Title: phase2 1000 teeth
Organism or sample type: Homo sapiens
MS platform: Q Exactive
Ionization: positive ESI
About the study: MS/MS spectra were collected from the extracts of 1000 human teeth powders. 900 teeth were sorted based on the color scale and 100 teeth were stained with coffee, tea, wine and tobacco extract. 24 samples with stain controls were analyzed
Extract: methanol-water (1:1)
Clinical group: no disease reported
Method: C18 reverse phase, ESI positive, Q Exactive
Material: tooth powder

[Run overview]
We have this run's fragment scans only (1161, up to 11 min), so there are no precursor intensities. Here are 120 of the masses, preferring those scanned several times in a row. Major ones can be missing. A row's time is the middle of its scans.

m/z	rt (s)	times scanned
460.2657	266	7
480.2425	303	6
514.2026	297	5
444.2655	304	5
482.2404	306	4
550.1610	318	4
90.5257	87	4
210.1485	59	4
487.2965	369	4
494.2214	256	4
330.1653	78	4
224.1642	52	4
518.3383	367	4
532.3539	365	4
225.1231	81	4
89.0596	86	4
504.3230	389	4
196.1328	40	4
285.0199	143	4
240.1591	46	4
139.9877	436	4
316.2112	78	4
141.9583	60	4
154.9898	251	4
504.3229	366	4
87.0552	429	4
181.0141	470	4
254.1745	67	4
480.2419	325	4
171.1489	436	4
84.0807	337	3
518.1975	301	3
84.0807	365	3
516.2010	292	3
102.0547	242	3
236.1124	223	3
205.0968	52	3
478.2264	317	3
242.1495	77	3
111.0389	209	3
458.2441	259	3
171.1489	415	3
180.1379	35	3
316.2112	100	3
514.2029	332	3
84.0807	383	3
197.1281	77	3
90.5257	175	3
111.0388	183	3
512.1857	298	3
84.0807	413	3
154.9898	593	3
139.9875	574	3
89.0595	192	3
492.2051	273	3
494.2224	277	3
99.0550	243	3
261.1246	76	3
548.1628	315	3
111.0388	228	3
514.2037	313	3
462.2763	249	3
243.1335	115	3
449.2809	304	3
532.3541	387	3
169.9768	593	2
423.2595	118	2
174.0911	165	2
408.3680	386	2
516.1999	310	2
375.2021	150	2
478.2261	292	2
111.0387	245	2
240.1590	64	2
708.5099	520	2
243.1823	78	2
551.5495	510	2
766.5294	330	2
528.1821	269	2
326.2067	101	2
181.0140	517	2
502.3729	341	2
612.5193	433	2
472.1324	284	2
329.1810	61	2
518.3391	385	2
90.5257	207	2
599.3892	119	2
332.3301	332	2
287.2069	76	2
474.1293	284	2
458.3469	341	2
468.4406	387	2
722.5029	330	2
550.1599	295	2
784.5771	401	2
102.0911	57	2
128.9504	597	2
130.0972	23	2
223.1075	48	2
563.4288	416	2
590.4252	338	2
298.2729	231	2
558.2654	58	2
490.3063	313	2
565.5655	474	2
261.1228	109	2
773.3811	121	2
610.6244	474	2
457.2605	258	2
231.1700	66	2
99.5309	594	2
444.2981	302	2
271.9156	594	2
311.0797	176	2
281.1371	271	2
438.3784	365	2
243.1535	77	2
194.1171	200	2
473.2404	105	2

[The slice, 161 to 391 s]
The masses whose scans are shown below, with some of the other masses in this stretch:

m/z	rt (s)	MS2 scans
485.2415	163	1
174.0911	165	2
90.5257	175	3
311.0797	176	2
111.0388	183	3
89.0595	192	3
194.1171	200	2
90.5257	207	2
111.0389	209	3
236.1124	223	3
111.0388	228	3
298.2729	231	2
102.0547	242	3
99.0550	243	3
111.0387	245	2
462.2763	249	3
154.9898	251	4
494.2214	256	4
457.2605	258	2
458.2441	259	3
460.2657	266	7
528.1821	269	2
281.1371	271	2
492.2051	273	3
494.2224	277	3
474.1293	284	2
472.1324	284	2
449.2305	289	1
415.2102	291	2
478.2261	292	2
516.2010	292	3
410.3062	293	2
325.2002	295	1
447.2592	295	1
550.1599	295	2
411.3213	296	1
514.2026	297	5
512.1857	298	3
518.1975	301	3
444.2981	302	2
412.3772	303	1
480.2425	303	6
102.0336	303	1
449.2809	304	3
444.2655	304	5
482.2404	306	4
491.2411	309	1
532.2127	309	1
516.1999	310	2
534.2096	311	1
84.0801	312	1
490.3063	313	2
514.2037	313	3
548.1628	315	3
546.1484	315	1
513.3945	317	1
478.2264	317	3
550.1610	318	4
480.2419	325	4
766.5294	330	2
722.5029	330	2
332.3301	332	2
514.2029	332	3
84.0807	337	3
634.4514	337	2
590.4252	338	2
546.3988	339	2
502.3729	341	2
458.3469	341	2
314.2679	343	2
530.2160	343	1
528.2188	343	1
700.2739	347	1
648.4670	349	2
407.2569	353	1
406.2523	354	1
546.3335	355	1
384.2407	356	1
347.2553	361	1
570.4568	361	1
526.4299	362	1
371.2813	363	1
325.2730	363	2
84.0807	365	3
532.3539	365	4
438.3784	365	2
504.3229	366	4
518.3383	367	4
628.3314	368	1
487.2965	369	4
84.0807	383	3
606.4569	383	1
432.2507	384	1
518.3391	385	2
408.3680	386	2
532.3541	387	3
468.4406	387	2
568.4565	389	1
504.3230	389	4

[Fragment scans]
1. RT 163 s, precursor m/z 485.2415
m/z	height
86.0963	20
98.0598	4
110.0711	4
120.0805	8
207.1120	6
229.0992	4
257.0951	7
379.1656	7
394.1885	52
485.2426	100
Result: By mass alone: 120.0805 C8H10N+, 86.0963 C5H12N+. Possible markers: 120.0805 (phenylalanine immonium), 86.0963 (leucine or isoleucine immonium).

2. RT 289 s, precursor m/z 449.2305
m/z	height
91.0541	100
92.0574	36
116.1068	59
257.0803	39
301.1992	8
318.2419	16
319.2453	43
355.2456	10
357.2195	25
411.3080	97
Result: Tentative composition C28H33O5+. A better scan would help confirm this.

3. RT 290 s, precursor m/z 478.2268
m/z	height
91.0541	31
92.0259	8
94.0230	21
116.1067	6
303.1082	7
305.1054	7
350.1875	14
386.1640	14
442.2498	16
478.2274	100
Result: Neutral losses: HCl to 442.2498. By mass alone: 91.0541 C7H7+. Possible markers: 91.0541 (benzyl or tropylium).

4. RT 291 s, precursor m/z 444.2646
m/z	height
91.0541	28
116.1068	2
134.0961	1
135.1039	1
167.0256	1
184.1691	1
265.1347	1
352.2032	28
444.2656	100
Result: Candidate ion formulas, none certain: C26H39NO3P+ 0.25. By mass alone: 91.0541 C7H7+. Possible markers: 91.0541 (benzyl or tropylium).

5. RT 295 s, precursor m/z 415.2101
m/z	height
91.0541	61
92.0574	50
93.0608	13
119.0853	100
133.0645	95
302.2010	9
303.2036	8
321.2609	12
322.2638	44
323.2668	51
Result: Tentatively Dimethyldibenzylidene sorbitol, Cc1ccc(C2OC3COC(c4ccc(C)c(C)c4)OC3C(C(O)CO)O2)cc1C or a related isomer (C24H30O6, [M+H]+). Confidence 0.58.
Chance of each structure for C24H30O6 [M+H]+:
  Dimethyldibenzylidene sorbitol, Cc1ccc(C2OC3COC(c4ccc(C)c(C)c4)OC3C(C(O)CO)O2)cc1C, p=0.24
  Cc1cc(C)cc(C2OC3COC(c4cc(C)cc(C)c4)OC3C(C(O)CO)O2)c1, p=0.08
  CCc1ccc(C2OC3COC(c4ccc(CC)cc4)OC3C(C(O)CO)O2)cc1, p=0.06
  Cc1ccc(C2OC3COC(c4ccc(C)cc4C)OC3C(C(O)CO)O2)c(C)c1, p=0.05
  Cc1ccc(C2OCC(C(O)C(O)C3COC(c4ccc(C)c(C)c4)O3)O2)cc1C, p=0.05
  other, p=0.52
Fragment ions:
  91.0541: C7H7+
  119.0853: C9H11+
  133.0645: C9H9O+

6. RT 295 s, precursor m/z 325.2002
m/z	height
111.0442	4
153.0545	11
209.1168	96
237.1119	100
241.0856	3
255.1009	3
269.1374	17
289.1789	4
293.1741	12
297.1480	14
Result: Ion C18H29O5+, likely [M+H]+ of C18H28O5; structure open. Confidence 0.82.
Fragment ions:
  153.0545: C8H9O3+
  209.1168: C12H17O3+
  237.1119: C13H17O4+ loss of C5H12O
  269.1374: C14H21O5+ loss of C4H8
  293.1741: C17H25O4+ loss of CH4O

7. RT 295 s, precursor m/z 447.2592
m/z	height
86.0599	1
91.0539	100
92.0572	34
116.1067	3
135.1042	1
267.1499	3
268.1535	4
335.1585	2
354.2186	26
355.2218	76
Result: Candidate ion formulas, none certain: C23H35N4O5+ 0.16. By mass alone: 91.0539 C7H7+. Possible markers: 91.0539 (benzyl or tropylium).

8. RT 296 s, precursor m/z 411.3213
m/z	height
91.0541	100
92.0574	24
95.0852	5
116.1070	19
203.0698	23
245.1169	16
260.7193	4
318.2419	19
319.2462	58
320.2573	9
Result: Tentative composition C23H43N2O4+. A better scan would help confirm this. Confidence 0.81.
Fragment ions:
  91.0541: C7H7+
  95.0852: C7H11+
  116.1070: C6H14NO+
  203.0698: C12H11O3+
  318.2419: C20H32NO2+
  320.2573: C20H34NO2+ loss of C3H9NO2

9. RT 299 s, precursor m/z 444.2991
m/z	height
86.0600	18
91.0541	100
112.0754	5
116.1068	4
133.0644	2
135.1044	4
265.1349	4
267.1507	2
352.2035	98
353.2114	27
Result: Candidate ion formulas, none certain: C29H38N3O+ 0.78. Top candidate: [M+H]+ of C29H37N3O. Under C29H38N3O+: peaks explained: 352.2035 C26H26N+, 112.0754 C6H10NO+, 91.0541 C7H7+, 86.0600 C4H8NO+.

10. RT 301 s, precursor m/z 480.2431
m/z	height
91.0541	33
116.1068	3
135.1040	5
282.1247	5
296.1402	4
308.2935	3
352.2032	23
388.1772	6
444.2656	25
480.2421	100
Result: Neutral losses: HCl to 444.2656. By mass alone: 91.0541 C7H7+. Possible markers: 91.0541 (benzyl or tropylium).

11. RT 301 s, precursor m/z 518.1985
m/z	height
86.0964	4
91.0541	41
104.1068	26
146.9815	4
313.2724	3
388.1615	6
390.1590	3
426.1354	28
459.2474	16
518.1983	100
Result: By mass alone: 104.1068 C5H14NO+, 91.0541 C7H7+, 86.0964 C5H12N+. Possible markers: 104.1068 (choline), 91.0541 (benzyl or tropylium).

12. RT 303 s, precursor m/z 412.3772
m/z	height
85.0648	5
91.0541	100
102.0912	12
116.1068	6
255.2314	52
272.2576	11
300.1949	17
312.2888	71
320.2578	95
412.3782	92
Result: Tentative composition C25H50NO3+. A better scan would help confirm this. Confidence 0.55.
Chance of each structure for C25H49NO3 [M+H]+:
  CCCCCCCCCCCCCC(=O)OCCN1C(C)(C)CC(O)CC1(C)C (in silico), p=0.10
  other, p=0.90
Fragment ions:
  85.0648: C5H9O+
  91.0541: C7H7+
  102.0912: C5H12NO+
  116.1068: C6H14NO+
  255.2314: C16H31O2+
  272.2576: C16H34NO2+
  312.2888: C19H38NO2+
  412.3782: C25H50NO3+ (precursor)

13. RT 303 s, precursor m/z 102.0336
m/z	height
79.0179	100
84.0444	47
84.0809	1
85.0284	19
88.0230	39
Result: Unassigned.

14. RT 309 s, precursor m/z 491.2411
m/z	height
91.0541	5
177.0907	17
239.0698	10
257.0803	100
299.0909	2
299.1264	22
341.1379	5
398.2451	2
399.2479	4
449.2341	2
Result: Ion C30H35O6+, likely [M+H]+ of C30H34O6; structure open. Confidence 0.75.
Fragment ions:
  91.0541: C7H7+
  177.0907: C11H13O2+
  239.0698: C15H11O3+
  257.0803: C15H13O4+
  299.1264: C18H19O4+
  341.1379: C20H21O5+

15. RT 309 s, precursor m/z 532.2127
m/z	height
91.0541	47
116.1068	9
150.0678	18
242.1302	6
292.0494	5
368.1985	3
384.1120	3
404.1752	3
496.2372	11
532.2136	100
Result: Neutral losses: HCl to 496.2372. By mass alone: 91.0541 C7H7+. Possible markers: 91.0541 (benzyl or tropylium).

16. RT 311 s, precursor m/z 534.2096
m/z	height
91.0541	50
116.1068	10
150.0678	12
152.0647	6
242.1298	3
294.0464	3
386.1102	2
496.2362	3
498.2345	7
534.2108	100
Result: Neutral losses: HCl to 498.2345. By mass alone: 91.0541 C7H7+. Possible markers: 91.0541 (benzyl or tropylium).

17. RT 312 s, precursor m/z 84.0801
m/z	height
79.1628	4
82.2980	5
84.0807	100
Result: Tentative composition C5H10N+. A better scan would help confirm this.

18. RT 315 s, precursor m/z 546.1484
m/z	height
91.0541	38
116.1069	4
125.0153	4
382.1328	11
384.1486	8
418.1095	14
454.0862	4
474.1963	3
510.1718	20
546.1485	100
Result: Neutral losses: HCl to 510.1718. By mass alone: 116.1069 C6H14NO+, 91.0541 C7H7+. Possible markers: 91.0541 (benzyl or tropylium).

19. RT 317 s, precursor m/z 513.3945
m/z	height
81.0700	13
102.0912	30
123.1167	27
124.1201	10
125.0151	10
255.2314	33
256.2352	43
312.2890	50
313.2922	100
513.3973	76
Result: Tentative composition C29H54NO6+. What was isolated is the M+1 isotope of that ion.

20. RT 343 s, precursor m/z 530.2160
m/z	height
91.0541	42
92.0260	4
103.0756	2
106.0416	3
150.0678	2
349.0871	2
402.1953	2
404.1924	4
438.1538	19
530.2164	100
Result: By mass alone: 103.0756 C5H11O2+, 91.0541 C7H7+. Possible markers: 91.0541 (benzyl or tropylium).

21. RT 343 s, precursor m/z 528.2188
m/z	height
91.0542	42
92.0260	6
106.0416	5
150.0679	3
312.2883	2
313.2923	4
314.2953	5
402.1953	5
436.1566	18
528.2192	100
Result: Candidate ion formulas, none certain: C21H39NO12P+ 0.62. Under C21H39NO12P+: assigned ions: 436.1566 C14H31NO12P+, 91.0542 C7H7+.

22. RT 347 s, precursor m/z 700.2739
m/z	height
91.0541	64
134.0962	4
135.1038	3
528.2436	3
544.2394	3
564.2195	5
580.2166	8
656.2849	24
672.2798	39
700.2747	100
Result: Tentative composition C35H39ClN9O5+. Confidence 0.57.
Chance of each structure for C35H38ClN9O5 [M+H]+:
  [N-]=[N+]=NCC(CCN)Oc1nc2c(c(N3CCN(C(=O)OCc4ccccc4)CC3CC(=O)O)n1)CCN(c1cccc3cccc(Cl)c13)C2, p=0.10
  other, p=0.90
Fragment ions:
  91.0541: C7H7+
  134.0962: C9H12N+
  564.2195: C27H31ClN9O3+
  580.2166: C27H31ClN9O4+
  656.2849: C34H39ClN9O3+ loss of CO2
  672.2798: C34H39ClN9O4+ loss of CO
  700.2747: C35H39ClN9O5+ (precursor)

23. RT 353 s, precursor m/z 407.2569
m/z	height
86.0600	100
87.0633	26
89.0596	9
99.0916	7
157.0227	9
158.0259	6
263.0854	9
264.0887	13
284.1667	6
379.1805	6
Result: By mass alone: 99.0916 C5H11N2+, 89.0596 C4H9O2+, 86.0600 C4H8NO+.

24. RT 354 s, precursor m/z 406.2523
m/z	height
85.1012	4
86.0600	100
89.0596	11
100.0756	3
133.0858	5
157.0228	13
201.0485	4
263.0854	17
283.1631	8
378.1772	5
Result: Tentative composition C21H39ClNO4+. What was isolated is the M+2 isotope of that ion. Confidence 0.67.

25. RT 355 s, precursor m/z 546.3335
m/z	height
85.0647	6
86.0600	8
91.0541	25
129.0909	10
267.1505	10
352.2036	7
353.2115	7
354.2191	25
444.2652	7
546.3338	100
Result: Candidate ion formulas, none certain: C31H49NO5P+ 0.18. By mass alone: 129.0909 C7H13O2+, 91.0541 C7H7+, 86.0600 C4H8NO+, 85.0647 C5H9O+. Possible markers: 91.0541 (benzyl or tropylium).

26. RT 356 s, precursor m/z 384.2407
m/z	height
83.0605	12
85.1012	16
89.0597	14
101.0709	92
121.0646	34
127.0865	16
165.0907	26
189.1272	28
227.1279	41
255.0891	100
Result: By mass alone: 127.0865 C6H11N2O+, 121.0646 C8H9O+, 101.0709 C4H9N2O+, 89.0597 C4H9O2+, 85.1012 C6H13+, 83.0605 C4H7N2+.

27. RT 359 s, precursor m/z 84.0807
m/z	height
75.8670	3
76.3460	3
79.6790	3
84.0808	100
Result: Tentative composition C5H10N+. May be an in-source fragment.

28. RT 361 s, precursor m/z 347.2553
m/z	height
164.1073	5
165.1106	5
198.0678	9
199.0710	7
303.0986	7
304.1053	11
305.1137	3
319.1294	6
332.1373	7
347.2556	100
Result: No confident match or formula.

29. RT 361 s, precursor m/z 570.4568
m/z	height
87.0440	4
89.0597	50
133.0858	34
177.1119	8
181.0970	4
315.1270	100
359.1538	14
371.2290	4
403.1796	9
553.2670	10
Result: Ion formula C29H64NO9+; adduct and structure open. A better scan would help confirm this. Much of the strong signal is not assigned to this ion.

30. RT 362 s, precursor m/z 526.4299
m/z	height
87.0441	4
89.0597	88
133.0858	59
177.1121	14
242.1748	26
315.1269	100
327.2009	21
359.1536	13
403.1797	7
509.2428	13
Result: Ion formula C27H60NO8+; adduct and structure open. A better scan would help confirm this. Confidence 0.95.
Fragment ions:
  242.1748: C13H24NO3+
  327.2009: C14H31O8+

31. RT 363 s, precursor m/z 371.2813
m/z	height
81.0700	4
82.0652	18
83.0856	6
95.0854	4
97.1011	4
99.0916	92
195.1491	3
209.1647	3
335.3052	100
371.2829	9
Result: Neutral losses: HCl to 335.3052. By mass alone: 99.0916 C5H11N2+, 83.0856 C6H11+, 82.0652 C5H8N+.

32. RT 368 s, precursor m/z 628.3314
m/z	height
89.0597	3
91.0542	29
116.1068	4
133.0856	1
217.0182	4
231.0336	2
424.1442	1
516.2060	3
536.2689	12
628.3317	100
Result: Candidate ion formulas, none certain: C31H50NO12+ 0.66. Under C31H50NO12+: assigned ions: 536.2689 C24H42NO12+, 516.2060 C23H34NO12+, 133.0856 C6H13O3+, 91.0542 C7H7+, 89.0597 C4H9O2+.

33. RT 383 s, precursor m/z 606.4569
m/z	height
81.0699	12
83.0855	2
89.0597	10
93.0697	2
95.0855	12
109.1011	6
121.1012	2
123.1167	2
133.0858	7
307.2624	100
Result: Ion C32H64NO9+, likely [M+NH4]+ of C32H60O9; structure open. Confidence 0.90.
Chance of each structure for C32H60O9 [M+NH4]+:
  CCCCCC=CCC=CCCCCCCCC(=O)OCCOCCOCCOCCOCCOCCOCCO (in silico), p=0.18
  other, p=0.82
Fragment ions:
  81.0699: C6H9+
  95.0855: C7H11+
  109.1011: C8H13+
  307.2624: C20H35O2+

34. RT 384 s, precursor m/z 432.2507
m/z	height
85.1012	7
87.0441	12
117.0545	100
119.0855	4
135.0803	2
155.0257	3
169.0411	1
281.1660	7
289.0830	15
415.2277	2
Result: Candidate ion formulas, none certain: C21H39NO6P+ 0.14. By mass alone: 117.0545 C5H9O3+, 87.0441 C4H7O2+, 85.1012 C6H13+.

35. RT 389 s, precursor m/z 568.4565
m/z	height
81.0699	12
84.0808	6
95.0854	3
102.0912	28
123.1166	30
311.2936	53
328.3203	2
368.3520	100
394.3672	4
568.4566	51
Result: Ion C33H62NO6+, likely [M+H]+ of C33H61NO6; structure open. Confidence 0.97.
Chance of each structure for C33H61NO6 [M+H]+:
  CCCCCCCCCCCCCCCCCC(=O)OCCN1C(C)(C)CC(OC(=O)CCC(=O)O)CC1(C)C (in silico), p=0.22
  other, p=0.78
Fragment ions:
  81.0699: C6H9+
  84.0808: C5H10N+
  102.0912: C5H12NO+
  123.1166: C9H15+
  311.2936: C20H39O2+
  368.3520: C23H46NO2+
  394.3672: C25H48NO2+
  568.4566: C33H62NO6+ (precursor)

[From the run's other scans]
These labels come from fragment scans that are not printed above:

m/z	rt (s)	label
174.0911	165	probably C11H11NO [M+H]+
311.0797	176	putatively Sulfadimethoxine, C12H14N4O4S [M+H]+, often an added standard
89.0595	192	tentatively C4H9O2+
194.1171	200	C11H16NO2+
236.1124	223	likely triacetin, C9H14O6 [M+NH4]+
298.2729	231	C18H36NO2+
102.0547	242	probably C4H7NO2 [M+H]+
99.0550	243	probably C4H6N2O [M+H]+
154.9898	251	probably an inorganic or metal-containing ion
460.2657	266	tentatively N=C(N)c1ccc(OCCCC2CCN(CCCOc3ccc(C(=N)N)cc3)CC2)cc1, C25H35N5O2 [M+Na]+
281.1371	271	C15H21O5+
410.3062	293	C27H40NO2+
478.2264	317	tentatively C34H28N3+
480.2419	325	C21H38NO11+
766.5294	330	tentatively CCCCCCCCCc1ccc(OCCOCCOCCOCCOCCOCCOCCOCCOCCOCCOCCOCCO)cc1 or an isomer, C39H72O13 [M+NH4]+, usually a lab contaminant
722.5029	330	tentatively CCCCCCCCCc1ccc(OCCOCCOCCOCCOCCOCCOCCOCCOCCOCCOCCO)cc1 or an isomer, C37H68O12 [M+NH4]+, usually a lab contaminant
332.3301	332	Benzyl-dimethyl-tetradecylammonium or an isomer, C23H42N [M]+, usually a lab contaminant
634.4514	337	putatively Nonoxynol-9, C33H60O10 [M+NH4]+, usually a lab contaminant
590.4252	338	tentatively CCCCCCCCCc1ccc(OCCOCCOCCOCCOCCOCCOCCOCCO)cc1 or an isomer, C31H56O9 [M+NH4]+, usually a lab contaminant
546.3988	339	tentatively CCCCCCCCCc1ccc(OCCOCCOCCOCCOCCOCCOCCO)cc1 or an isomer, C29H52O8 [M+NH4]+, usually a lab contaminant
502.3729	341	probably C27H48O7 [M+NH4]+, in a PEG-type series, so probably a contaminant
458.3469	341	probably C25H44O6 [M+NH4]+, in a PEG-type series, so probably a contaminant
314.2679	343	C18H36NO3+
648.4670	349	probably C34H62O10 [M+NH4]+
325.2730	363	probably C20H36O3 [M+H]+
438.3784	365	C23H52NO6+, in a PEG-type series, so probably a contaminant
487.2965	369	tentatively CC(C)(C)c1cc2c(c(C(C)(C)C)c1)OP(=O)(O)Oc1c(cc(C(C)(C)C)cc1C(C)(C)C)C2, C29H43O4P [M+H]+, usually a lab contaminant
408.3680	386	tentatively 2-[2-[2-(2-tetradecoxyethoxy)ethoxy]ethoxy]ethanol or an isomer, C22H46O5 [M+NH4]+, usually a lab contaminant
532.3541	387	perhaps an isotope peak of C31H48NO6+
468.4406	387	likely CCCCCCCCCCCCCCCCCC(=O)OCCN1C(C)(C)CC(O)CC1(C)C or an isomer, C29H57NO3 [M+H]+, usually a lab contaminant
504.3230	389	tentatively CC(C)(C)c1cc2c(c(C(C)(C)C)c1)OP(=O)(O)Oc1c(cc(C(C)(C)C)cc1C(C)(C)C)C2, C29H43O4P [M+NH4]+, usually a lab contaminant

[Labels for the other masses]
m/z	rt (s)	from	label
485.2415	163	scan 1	not assigned
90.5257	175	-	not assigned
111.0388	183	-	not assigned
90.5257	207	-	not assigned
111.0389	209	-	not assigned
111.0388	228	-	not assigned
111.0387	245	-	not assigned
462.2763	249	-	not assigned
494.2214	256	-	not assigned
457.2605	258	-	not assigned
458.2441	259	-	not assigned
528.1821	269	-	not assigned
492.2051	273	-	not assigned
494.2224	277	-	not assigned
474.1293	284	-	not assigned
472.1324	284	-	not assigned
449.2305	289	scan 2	tentatively C28H33O5+
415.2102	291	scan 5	tentatively Dimethyldibenzylidene sorbitol or an isomer, C24H30O6 [M+H]+
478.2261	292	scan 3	not assigned
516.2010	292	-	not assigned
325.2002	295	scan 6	probably C18H28O5 [M+H]+
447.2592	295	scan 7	not assigned
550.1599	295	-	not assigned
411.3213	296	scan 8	tentatively C23H43N2O4+
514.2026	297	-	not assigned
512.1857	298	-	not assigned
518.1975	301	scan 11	not assigned
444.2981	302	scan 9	not assigned
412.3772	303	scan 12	tentatively C25H50NO3+
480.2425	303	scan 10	not assigned
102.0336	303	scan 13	not assigned
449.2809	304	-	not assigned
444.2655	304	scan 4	not assigned
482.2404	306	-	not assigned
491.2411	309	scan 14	probably C30H34O6 [M+H]+
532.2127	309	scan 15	not assigned
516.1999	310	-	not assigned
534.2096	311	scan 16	not assigned
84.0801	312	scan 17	tentatively C5H10N+
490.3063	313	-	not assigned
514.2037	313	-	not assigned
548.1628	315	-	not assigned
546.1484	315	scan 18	not assigned
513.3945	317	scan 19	perhaps an isotope peak of C29H54NO6+
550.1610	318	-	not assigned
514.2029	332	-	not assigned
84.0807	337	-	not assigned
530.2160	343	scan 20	not assigned
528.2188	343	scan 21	not assigned
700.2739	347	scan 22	tentatively C35H39ClN9O5+
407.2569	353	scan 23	not assigned
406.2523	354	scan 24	perhaps an isotope peak of C21H39ClNO4+
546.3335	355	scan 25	not assigned
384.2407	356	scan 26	not assigned
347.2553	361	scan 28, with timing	probably [M+Na]+ of the molecule that gives 325.2730 (C20H36O3)
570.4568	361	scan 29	probably C29H64NO9+ (the spectrum may be mixed), in a PEG-type series, so probably a contaminant
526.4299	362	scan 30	probably C27H60NO8+, in a PEG-type series, so probably a contaminant
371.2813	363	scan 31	not assigned
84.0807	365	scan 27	tentatively C5H10N+
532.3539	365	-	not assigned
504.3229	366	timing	probably [M+NH4]+ of the molecule that gives 487.2965 (C29H43O4P), usually a lab contaminant
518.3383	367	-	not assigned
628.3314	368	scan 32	not assigned
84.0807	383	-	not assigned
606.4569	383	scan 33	probably C32H60O9 [M+NH4]+, in a PEG-type series, so probably a contaminant
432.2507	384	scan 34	not assigned
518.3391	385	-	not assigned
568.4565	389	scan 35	probably C33H61NO6 [M+H]+

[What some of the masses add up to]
- At 363 s, 2 masses probably come from one molecule, C20H36O3: 325.2730 [M+H]+ and 347.2553 [M+Na]+.
- At 369 s, 2 masses probably come from one molecule, tentatively CC(C)(C)c1cc2c(c(C(C)(C)C)c1)OP(=O)(O)Oc1c(cc(C(C)(C)C)cc1C(C)(C)C)C2 (C29H43O4P), usually a lab contaminant: 487.2965 [M+H]+ and 504.3229 [M+NH4]+.